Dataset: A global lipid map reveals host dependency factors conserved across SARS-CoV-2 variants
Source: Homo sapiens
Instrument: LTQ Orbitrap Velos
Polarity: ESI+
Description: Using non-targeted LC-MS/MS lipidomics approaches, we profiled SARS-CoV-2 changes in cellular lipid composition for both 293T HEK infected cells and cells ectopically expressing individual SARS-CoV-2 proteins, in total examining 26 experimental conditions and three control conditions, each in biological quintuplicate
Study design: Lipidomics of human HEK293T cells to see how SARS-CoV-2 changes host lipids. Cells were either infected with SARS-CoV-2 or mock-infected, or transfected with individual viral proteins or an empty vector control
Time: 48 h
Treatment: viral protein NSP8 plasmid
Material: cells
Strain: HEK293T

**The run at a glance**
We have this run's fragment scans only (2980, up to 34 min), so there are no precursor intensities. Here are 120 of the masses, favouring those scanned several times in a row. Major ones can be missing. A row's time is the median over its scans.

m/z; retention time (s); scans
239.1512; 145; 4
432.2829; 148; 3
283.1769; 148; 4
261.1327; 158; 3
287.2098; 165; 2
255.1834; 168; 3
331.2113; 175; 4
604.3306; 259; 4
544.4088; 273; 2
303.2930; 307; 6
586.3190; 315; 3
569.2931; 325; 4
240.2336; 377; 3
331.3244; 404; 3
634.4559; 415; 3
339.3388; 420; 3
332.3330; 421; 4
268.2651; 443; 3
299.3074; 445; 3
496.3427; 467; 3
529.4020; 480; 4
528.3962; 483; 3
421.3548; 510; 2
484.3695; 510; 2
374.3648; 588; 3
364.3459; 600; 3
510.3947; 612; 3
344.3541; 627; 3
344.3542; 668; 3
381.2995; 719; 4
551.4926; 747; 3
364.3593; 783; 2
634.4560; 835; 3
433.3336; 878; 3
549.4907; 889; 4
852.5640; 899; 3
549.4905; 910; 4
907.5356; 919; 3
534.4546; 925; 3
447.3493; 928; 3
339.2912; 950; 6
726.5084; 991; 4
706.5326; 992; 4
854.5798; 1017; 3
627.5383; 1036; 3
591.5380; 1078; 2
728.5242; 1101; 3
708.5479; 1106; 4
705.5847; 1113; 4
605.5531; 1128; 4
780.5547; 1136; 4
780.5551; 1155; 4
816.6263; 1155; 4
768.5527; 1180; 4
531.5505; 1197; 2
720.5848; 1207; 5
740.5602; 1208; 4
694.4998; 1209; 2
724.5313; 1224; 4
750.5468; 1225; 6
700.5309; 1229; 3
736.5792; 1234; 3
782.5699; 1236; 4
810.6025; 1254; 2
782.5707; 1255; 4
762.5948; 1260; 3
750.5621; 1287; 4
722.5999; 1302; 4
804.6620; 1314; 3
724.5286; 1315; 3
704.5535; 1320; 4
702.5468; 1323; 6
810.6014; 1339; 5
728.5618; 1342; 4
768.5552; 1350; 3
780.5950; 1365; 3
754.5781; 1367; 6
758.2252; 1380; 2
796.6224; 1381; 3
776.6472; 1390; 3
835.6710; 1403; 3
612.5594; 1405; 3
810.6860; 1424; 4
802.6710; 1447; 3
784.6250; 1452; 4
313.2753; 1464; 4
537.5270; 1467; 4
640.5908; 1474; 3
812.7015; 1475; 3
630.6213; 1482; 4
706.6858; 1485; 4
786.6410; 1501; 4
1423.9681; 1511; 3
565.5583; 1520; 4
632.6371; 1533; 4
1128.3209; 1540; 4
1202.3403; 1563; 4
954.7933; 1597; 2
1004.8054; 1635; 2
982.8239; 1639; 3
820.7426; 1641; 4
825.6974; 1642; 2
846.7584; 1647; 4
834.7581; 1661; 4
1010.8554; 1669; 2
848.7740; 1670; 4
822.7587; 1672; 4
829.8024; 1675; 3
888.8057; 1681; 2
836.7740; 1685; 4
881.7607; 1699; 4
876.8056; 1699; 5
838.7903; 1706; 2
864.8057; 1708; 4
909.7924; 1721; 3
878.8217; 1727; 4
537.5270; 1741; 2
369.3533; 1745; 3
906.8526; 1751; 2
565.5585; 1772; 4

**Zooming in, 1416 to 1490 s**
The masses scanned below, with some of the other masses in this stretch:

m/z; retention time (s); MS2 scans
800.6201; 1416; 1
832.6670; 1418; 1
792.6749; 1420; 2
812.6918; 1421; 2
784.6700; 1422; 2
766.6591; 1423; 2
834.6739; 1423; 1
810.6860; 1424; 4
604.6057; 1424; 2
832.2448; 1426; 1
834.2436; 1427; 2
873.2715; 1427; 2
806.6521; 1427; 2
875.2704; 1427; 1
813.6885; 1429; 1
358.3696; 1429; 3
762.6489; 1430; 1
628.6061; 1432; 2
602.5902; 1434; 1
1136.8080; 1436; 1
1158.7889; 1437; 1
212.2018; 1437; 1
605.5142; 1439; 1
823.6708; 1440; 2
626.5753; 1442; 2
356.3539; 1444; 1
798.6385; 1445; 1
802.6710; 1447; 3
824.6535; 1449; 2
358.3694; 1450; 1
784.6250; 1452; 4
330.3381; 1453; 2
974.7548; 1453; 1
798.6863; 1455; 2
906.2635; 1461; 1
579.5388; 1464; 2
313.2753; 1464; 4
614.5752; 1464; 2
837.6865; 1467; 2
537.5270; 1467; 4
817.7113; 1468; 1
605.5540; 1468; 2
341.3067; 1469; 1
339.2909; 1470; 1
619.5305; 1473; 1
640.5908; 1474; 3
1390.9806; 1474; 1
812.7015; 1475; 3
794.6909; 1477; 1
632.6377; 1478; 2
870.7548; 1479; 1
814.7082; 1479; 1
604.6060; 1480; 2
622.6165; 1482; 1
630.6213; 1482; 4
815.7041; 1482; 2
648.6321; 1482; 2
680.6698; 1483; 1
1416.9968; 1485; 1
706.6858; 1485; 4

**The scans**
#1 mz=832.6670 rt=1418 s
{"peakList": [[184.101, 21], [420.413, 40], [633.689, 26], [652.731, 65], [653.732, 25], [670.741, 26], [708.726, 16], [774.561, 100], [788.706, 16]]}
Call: Tentative composition C48H91NNaO8+. Another ion of the same compound would help confirm this.

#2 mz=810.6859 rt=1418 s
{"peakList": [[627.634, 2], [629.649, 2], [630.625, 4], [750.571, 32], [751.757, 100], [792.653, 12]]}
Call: Tentative composition C48H92NO8+. Some main peaks are unassigned, so the spectrum may be mixed.

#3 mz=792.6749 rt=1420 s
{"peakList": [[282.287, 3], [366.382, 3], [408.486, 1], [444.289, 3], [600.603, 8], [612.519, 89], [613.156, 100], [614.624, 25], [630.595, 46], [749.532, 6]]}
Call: The ion is C48H90NO7+. This scan alone may not settle the call.

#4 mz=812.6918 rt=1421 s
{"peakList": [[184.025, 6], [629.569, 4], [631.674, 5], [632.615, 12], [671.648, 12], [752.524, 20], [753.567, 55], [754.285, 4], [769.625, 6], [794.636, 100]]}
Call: Tentative composition C48H92NO8+. The selected precursor is its M+2 isotope peak.

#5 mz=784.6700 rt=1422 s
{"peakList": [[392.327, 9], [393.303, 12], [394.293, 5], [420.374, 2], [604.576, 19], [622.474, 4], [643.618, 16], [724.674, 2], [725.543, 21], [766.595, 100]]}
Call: Tentative composition C46H90NO8+. This scan alone may not settle the call. Some main peaks are unassigned, so the spectrum may be mixed.

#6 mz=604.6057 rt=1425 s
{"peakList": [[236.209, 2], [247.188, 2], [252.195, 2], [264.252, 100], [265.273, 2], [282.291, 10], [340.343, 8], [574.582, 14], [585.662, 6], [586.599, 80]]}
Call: The ion is C40H78NO2+. This scan alone may not settle the call. Some main peaks are unassigned, so the spectrum may be mixed.

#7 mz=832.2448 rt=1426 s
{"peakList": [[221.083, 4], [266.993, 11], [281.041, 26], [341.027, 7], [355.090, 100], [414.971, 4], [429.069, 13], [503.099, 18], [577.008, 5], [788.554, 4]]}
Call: Reads as siloxane background ion. This scan alone may not settle the call. (p = 0.93)

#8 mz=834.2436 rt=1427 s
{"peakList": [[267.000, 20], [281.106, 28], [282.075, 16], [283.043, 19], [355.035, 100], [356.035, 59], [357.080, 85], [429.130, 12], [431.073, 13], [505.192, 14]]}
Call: Reads as siloxane background ion. This scan alone may not settle the call. (p = 0.93)

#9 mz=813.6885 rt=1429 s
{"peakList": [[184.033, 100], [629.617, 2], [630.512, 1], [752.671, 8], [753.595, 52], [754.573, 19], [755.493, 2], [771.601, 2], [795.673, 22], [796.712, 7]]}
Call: Probably SM 42:2;O2, C47H93N2O6P, as [M+H]+. This scan alone may not settle the call. (p = 0.80)

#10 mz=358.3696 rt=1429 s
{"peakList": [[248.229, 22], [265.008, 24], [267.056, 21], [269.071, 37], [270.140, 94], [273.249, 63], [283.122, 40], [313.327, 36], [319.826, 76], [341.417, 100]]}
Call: Tentative composition C22H48NO2+.

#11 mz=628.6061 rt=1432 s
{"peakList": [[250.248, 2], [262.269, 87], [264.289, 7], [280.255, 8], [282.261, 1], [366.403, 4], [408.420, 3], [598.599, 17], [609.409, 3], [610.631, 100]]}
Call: The ion is C42H78NO2+. This scan alone may not settle the call. Some main peaks are unassigned, so the spectrum may be mixed.

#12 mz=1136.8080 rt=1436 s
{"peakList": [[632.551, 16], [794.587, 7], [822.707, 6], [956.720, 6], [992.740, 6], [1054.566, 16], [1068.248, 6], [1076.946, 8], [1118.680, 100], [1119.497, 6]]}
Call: Tentative composition C60H114NO18+. This scan alone may not settle the call. Some main peaks are unassigned, so the spectrum may be mixed.

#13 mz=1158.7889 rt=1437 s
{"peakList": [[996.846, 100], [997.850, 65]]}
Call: Tentative composition C60H113NNaO18+. Another ion of the same compound would help confirm this.

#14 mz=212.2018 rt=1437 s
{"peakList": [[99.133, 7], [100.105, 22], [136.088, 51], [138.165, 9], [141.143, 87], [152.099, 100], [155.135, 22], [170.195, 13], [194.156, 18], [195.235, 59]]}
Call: Tentative composition C13H26NO+. Some main peaks are unassigned, so the spectrum may be mixed.

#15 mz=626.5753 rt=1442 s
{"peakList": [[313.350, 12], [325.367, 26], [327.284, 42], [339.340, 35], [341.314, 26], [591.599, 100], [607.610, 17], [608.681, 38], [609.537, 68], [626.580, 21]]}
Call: Tentative composition C38H76NO5+. This scan alone may not settle the call. Some main peaks are unassigned, so the spectrum may be mixed.

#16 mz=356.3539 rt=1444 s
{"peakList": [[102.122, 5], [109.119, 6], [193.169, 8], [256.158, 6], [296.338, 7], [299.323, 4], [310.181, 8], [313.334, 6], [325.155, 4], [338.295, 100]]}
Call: Tentative composition C22H46NO2+. Some main peaks are unassigned, so the spectrum may be mixed.

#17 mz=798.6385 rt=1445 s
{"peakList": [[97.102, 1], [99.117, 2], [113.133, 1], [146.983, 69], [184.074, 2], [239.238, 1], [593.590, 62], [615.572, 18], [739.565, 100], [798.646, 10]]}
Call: Probably PC O-36:0, C44H90NO7P, as [M+Na]+. (p = 0.76)

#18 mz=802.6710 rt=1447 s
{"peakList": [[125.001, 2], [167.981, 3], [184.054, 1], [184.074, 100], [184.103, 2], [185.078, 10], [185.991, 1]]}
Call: [M+H]+ of PC O-38:1, C46H92NO7P (rule-based lipid annotation).

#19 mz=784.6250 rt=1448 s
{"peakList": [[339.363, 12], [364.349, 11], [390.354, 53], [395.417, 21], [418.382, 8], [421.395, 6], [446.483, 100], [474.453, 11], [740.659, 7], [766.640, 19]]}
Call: Tentative composition C45H87NO7P+.

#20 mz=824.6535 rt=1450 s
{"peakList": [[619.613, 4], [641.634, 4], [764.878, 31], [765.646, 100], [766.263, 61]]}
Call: Comes out with scan 18, and the two masses fit one molecule, C46H92NO7P, as [M+H]+ there and [M+Na]+ here. Probably PC O-38:1, C46H92NO7P, as [M+Na]+. Another ion of the same compound would help confirm this. (p = 0.90)

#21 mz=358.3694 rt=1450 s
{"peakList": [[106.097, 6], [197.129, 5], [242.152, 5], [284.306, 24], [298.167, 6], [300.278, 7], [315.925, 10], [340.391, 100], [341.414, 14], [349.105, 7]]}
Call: Tentative composition C22H48NO2+.

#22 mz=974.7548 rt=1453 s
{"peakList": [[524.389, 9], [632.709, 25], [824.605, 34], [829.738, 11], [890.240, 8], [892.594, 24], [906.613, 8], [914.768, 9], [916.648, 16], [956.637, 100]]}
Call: Tentative composition C54H104NO13+. This scan alone may not settle the call.

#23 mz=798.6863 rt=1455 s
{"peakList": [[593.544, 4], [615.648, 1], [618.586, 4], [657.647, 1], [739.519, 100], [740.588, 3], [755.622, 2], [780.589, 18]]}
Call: Tentative composition C47H92NO8+. This scan alone may not settle the call. Some main peaks are unassigned, so the spectrum may be mixed.

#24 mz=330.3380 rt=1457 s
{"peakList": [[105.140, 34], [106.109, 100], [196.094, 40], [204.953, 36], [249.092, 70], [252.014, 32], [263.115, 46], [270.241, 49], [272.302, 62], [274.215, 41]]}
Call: Tentative composition C20H44NO2+. Some main peaks are unassigned, so the spectrum may be mixed.

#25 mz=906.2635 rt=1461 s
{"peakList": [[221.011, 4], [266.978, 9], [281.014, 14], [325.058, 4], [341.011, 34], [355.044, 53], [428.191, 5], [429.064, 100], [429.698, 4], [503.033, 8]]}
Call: Reads as siloxane background ion. This scan alone may not settle the call. (p = 0.93)

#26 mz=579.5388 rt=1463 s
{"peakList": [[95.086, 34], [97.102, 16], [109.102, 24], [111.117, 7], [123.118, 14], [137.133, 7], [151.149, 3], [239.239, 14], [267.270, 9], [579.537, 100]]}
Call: Tentative composition C37H71O4+.

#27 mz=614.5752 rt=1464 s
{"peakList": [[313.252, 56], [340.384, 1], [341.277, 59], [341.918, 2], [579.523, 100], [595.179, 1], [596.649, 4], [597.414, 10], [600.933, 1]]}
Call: Tentative composition C37H76NO5+. This scan alone may not settle the call.

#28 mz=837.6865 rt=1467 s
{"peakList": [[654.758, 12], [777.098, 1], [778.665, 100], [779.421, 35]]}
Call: Likely formula C47H95N2O6P ([M+Na]+, ion C47H95N2NaO6P+). This scan alone may not settle the call. (p = 0.78)

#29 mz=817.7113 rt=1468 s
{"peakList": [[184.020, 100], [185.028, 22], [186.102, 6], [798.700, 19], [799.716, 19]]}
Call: Tentative composition C47H96N2O6P+. The selected precursor is its M+2 isotope peak.

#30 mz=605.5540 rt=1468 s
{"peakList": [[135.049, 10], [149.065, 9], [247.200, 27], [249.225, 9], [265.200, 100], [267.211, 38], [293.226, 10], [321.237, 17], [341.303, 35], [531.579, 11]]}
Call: Tentative composition C39H73O4+.

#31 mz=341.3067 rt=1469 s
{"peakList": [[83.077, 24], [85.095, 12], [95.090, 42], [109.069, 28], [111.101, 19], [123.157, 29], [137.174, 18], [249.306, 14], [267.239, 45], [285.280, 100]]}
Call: Likely formula C21H40O3 ([M+H]+, ion C21H41O3+). Some main peaks are unassigned, so the spectrum may be mixed.

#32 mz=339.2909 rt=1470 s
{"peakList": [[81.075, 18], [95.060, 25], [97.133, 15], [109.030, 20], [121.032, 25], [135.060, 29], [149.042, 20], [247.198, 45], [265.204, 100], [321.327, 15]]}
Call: Tentative composition C21H39O3+. This scan alone may not settle the call. Some main peaks are unassigned, so the spectrum may be mixed.

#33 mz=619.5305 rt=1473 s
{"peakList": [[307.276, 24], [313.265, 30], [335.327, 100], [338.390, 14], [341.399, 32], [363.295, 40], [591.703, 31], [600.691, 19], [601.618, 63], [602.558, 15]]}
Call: Tentative composition C37H72NaO5+. Another ion of the same compound would help confirm this.

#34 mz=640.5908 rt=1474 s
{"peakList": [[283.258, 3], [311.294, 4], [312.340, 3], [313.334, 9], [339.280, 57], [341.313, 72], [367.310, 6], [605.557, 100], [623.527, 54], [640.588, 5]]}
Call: The ion is C39H78NO5+.

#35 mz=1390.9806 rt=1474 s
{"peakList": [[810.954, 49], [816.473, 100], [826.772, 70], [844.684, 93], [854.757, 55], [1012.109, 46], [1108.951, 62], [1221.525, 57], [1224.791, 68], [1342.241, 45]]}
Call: Tentative composition C75H142NO17P2+. This scan alone may not settle the call. Some main peaks are unassigned, so the spectrum may be mixed.

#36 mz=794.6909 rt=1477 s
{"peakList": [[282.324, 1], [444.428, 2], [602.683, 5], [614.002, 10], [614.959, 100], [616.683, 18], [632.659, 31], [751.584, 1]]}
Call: Tentative composition C48H92NO7+. This scan alone may not settle the call. Some main peaks are unassigned, so the spectrum may be mixed.

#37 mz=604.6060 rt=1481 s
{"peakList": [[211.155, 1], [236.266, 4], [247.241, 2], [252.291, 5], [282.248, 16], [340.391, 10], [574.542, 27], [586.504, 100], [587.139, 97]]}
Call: The ion is C40H78NO2+. This scan alone may not settle the call. Some main peaks are unassigned, so the spectrum may be mixed.

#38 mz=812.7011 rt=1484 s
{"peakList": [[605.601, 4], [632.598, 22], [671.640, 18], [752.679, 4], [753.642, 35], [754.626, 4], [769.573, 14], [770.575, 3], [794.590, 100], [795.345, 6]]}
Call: Tentative composition C48H94NO8+. Some main peaks are unassigned, so the spectrum may be mixed.

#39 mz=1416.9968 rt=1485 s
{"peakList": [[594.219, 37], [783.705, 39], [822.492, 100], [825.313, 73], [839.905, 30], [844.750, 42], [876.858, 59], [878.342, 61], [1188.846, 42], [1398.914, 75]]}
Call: Tentative composition C77H144NO17P2+.

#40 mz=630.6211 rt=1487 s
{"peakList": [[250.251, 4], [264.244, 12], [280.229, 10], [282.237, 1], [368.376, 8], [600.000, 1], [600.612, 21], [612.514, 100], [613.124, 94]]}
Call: The ion is C42H80NO2+. This scan alone may not settle the call. Some main peaks are unassigned, so the spectrum may be mixed.

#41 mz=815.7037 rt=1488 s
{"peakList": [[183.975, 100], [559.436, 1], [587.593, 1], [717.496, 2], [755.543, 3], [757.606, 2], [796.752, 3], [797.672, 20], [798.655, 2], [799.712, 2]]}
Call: Tentative composition C47H96N2O6P+.

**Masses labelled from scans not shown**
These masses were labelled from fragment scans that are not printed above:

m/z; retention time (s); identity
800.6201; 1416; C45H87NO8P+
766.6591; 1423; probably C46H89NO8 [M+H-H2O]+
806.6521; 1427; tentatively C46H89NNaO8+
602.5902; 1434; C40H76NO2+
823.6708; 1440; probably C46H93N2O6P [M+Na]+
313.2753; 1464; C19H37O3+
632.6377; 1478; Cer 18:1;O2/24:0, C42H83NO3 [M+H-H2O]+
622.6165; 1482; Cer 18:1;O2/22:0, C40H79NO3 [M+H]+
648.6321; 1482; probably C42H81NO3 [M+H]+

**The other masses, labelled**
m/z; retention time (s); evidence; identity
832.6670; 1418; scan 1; tentatively C48H91NNaO8+
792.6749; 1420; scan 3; probably C48H90NO7+
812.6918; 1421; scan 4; perhaps an isotope peak of C48H92NO8+
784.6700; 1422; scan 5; tentatively C46H90NO8+ (the spectrum may be mixed)
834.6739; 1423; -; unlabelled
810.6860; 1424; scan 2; tentatively C48H92NO8+ (the spectrum may be mixed)
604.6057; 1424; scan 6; probably C40H78NO2+ (the spectrum may be mixed)
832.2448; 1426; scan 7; probably a siloxane background ion
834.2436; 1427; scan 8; probably a siloxane background ion
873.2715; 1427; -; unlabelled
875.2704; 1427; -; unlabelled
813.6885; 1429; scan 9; likely SM 42:2;O2, C47H93N2O6P [M+H]+
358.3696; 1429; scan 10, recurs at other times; tentatively C22H48NO2+ (perhaps background, or a peak's tail)
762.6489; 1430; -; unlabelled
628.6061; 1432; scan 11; probably C42H78NO2+ (the spectrum may be mixed)
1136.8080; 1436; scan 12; tentatively C60H114NO18+ (the spectrum may be mixed)
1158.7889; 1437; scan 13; tentatively C60H113NNaO18+
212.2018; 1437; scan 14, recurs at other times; tentatively C13H26NO+ (the spectrum may be mixed) (perhaps background, or a peak's tail)
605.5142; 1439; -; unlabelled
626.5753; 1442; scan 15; tentatively C38H76NO5+ (the spectrum may be mixed)
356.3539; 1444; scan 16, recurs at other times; tentatively C22H46NO2+ (the spectrum may be mixed) (perhaps background, or a peak's tail)
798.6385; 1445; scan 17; likely PC O-36:0, C44H90NO7P [M+Na]+
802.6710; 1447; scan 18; PC O-38:1, C46H92NO7P [M+H]+
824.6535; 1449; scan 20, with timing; probably [M+Na]+ of the molecule that gives 802.6710 (PC O-38:1)
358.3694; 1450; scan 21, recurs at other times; tentatively C22H48NO2+ (perhaps background, or a peak's tail)
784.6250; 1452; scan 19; tentatively C45H87NO7P+
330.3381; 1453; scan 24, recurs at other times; tentatively C20H44NO2+ (the spectrum may be mixed) (perhaps background, or a peak's tail)
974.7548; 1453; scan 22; tentatively C54H104NO13+
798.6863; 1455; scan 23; tentatively C47H92NO8+ (the spectrum may be mixed)
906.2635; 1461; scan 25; probably a siloxane background ion
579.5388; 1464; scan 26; tentatively C37H71O4+
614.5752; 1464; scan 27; tentatively C37H76NO5+
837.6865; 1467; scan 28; probably C47H95N2O6P [M+Na]+
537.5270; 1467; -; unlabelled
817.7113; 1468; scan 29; perhaps an isotope peak of C47H96N2O6P+
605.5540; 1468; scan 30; tentatively C39H73O4+
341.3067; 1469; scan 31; probably C21H40O3 [M+H]+ (the spectrum may be mixed)
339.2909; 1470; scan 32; tentatively C21H39O3+ (the spectrum may be mixed)
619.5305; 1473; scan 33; tentatively C37H72NaO5+
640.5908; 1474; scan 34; probably C39H78NO5+
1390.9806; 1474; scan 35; tentatively C75H142NO17P2+ (the spectrum may be mixed)
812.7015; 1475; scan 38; tentatively C48H94NO8+ (the spectrum may be mixed)
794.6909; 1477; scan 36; tentatively C48H92NO7+ (the spectrum may be mixed)
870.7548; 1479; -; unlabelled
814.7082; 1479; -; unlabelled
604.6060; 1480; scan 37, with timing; probably [M+H-H2O]+ of the molecule that gives 622.6165 (Cer 18:1;O2/22:0)
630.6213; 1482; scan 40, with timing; probably [M+H-H2O]+ of the molecule that gives 648.6321 (C42H81NO3)
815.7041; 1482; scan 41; tentatively C47H96N2O6P+
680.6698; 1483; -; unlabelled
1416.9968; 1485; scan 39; tentatively C77H144NO17P2+
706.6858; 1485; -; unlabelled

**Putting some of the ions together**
- At 1447 s, 2 masses probably come from one molecule, PC O-38:1 (C46H92NO7P): 802.6710 [M+H]+ and 824.6535 [M+Na]+.
- At 1482 s, 2 masses probably come from one molecule, Cer 18:1;O2/22:0 (C40H79NO3): 622.6165 [M+H]+ and 604.6060 [M+H-H2O]+.
- At 1482 s, 2 masses probably come from one molecule, C42H81NO3: 648.6321 [M+H]+ and 630.6213 [M+H-H2O]+.